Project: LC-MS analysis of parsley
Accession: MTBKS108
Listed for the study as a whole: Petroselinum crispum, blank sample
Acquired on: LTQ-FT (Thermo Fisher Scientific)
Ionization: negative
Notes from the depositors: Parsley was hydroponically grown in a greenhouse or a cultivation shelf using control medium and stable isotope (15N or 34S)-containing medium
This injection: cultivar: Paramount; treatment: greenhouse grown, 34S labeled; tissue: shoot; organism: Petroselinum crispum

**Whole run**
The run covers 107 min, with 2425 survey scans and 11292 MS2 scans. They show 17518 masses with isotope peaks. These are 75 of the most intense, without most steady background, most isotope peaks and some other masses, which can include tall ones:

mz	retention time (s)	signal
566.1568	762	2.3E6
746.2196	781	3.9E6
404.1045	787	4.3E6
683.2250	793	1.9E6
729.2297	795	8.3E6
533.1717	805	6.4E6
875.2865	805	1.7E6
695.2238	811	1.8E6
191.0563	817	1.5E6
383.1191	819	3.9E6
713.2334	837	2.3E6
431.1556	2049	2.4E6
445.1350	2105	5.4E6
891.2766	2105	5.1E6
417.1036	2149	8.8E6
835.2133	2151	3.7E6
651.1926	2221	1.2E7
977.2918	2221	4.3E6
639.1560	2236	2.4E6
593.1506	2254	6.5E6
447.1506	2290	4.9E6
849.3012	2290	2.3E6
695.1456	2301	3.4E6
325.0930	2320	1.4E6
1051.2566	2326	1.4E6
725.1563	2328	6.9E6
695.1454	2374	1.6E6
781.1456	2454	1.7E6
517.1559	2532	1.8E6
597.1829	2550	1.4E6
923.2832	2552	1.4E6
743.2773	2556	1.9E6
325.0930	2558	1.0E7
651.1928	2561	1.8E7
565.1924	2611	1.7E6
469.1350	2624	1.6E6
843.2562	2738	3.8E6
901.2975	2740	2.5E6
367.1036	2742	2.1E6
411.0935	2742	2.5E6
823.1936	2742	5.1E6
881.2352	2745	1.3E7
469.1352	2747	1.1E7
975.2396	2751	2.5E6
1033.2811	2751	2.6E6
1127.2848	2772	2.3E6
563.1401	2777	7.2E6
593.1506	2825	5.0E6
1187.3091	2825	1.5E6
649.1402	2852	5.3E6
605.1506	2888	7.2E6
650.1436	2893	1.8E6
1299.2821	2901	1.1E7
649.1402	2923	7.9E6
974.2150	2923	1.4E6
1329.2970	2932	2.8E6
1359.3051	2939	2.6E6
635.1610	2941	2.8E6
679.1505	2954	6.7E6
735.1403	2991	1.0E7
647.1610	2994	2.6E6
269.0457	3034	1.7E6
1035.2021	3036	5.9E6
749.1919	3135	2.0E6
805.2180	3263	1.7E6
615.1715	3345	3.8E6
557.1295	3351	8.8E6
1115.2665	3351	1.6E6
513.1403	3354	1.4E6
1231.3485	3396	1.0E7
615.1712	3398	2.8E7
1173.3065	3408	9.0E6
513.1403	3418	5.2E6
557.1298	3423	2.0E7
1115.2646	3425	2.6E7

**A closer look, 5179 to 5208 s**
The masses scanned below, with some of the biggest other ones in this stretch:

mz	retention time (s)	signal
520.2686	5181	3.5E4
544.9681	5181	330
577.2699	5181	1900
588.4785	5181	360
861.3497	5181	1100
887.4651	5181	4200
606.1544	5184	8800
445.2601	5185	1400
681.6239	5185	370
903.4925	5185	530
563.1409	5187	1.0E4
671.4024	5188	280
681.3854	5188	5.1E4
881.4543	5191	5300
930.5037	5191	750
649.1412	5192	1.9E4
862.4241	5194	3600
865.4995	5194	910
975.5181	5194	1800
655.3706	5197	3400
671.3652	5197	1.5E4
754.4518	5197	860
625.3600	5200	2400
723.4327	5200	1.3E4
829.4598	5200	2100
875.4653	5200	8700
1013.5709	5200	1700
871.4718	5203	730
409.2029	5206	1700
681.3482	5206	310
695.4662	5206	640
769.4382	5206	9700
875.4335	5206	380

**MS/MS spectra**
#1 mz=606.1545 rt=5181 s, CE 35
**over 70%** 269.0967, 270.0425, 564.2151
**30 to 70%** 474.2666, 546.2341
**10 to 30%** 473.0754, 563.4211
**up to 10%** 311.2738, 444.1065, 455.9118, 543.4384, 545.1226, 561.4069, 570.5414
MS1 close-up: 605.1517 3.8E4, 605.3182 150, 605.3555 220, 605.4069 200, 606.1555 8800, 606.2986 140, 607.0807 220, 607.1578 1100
Tentative composition C28H29O15-. What was isolated is the M+1 isotope of that ion.

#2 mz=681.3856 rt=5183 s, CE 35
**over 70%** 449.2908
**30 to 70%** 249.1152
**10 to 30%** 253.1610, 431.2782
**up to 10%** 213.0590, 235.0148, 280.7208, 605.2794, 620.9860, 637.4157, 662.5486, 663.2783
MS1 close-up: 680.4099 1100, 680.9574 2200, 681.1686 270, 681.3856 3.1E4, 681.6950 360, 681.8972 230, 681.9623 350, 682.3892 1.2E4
Tentative composition C36H57O12-.
Fragment ions: 449.2908 C26H41O6-

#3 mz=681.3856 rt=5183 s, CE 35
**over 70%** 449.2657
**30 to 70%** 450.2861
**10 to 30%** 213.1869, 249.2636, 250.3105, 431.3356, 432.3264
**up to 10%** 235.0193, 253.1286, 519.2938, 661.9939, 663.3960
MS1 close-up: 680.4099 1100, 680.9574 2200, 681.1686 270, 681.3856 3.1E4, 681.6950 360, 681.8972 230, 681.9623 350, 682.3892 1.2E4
Tentative composition C36H57O12-. This scan alone may not settle the call. Some main peaks are unassigned, so the spectrum may be mixed.

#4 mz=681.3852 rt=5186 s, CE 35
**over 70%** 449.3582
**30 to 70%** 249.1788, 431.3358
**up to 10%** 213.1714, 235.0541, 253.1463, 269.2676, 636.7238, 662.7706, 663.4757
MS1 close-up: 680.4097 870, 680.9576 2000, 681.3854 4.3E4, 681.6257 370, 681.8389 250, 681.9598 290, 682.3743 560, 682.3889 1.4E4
Tentative composition C36H57O12-. This scan alone may not settle the call.

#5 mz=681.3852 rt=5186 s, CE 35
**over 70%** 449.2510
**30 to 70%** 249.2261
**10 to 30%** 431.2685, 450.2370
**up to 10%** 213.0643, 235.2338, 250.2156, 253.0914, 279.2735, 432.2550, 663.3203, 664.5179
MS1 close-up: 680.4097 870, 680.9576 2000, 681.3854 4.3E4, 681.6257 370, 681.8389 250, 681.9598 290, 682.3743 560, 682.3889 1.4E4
Tentative composition C36H57O12-. This scan alone may not settle the call.

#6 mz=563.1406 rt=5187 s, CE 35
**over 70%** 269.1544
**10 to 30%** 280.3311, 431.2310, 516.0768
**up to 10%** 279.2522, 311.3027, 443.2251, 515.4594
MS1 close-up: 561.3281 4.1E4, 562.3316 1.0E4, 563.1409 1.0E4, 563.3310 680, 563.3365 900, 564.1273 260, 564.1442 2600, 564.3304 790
Tentative composition C26H27O14-.
Fragment ions: 269.1544 C18H21O2-
Structure candidates for C26H28O14 [M-H]-, most likely first: Schaftoside, O=c1cc(-c2ccc(O)cc2)oc2c(C3OCC(O)C(O)C3O)c(O)c(C3OC(CO)C(O)C(O)C3O)c(O)c12 0.26; not listed 0.74

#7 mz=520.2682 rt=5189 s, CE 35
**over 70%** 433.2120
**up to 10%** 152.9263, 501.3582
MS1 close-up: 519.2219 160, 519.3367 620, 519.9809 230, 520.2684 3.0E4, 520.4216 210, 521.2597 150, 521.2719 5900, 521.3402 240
Tentative composition C24H43NO9P-. This scan alone may not settle the call.

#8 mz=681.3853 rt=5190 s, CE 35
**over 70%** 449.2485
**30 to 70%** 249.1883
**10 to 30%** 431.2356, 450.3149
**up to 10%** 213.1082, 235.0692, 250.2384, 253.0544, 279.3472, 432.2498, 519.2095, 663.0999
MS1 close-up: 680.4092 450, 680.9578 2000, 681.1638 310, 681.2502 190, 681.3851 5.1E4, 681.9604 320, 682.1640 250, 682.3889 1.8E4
Tentative composition C36H57O12-. This scan alone may not settle the call. Some main peaks are unassigned, so the spectrum may be mixed.

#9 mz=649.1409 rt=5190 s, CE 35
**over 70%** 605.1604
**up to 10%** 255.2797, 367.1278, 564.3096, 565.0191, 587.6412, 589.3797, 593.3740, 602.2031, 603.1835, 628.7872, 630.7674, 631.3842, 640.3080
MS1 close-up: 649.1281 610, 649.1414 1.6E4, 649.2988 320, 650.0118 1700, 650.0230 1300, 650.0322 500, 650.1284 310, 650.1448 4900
Ranked ion formulas (unconfirmed): C21H35N2O17P2-, score 0.18.

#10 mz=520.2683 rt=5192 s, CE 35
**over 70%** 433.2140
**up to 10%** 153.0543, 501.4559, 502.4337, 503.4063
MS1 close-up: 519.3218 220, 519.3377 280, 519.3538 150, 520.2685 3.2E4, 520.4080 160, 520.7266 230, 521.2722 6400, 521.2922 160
Tentative composition C24H43NO9P-. This scan alone may not settle the call.

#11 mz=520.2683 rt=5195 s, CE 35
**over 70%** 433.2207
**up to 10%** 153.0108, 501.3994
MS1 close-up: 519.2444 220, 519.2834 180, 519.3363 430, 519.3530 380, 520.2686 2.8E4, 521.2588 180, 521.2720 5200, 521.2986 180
Tentative composition C24H43NO9P-. This scan alone may not settle the call.

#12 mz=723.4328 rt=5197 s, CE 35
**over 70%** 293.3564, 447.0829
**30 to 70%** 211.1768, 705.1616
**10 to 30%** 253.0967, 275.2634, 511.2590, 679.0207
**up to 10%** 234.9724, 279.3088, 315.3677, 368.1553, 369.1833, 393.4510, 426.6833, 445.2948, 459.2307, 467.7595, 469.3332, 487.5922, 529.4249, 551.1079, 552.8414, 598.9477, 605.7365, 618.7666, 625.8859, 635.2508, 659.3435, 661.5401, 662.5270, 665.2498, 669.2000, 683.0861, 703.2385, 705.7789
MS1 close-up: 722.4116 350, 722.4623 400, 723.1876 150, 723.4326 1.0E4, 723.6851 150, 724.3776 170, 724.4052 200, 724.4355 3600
Tentative composition C39H63O12-. This scan alone may not settle the call. Some main peaks are unassigned, so the spectrum may be mixed.

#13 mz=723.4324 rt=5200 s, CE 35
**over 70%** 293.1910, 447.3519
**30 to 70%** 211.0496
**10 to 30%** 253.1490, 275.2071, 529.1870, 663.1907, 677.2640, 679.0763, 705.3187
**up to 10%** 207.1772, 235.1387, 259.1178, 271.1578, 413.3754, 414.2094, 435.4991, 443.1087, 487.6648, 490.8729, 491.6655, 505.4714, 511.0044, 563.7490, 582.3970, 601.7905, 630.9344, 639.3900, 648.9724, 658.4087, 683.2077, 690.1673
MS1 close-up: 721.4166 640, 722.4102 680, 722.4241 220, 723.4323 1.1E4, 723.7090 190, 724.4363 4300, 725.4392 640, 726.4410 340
Tentative composition C39H63O12-. This scan alone may not settle the call. Some main peaks are unassigned, so the spectrum may be mixed.

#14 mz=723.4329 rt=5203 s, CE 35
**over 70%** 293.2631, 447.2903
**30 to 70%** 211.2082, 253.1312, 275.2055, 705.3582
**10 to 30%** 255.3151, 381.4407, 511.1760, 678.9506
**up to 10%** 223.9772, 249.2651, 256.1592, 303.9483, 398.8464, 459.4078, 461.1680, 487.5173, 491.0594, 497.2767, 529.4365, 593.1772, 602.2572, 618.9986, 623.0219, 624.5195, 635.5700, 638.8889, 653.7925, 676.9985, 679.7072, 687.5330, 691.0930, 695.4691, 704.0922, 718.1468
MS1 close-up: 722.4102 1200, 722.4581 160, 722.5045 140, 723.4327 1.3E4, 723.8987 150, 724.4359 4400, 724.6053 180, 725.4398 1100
Tentative composition C39H63O12-. This scan alone may not settle the call. Some main peaks are unassigned, so the spectrum may be mixed.

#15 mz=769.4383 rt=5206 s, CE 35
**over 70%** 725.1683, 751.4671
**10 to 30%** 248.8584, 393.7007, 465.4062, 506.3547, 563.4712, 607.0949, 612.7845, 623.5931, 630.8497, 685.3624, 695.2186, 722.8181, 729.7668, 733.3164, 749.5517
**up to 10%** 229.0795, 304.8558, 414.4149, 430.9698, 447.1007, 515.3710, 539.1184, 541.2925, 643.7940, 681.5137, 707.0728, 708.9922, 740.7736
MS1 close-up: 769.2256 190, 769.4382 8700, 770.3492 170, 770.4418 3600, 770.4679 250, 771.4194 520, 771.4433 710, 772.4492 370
Tentative composition C40H65O14-. This ion alone may not settle the call. Some main peaks are unassigned, so the spectrum may be mixed.

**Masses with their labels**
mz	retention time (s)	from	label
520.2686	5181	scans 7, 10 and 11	tentatively C24H43NO9P-
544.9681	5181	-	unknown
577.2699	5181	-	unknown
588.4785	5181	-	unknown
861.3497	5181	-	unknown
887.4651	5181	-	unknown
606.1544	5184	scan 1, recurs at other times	perhaps an isotope peak of C28H29O15- (perhaps background, or a peak's tail)
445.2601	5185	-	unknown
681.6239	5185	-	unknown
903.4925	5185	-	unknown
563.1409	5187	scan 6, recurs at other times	tentatively C26H27O14- (perhaps background, or a peak's tail)
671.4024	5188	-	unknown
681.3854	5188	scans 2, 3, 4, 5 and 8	tentatively C36H57O12-
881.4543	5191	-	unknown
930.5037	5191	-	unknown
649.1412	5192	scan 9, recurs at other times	unknown (perhaps background, or a peak's tail)
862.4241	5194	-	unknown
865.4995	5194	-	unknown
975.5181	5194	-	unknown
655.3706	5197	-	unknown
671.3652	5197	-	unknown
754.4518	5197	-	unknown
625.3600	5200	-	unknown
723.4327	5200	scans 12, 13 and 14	tentatively C39H63O12- (the spectrum may be mixed)
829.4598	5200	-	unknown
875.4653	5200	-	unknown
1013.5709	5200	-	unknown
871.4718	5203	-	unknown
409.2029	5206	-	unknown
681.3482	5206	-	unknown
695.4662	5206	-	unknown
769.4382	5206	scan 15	tentatively C40H65O14- (the spectrum may be mixed)
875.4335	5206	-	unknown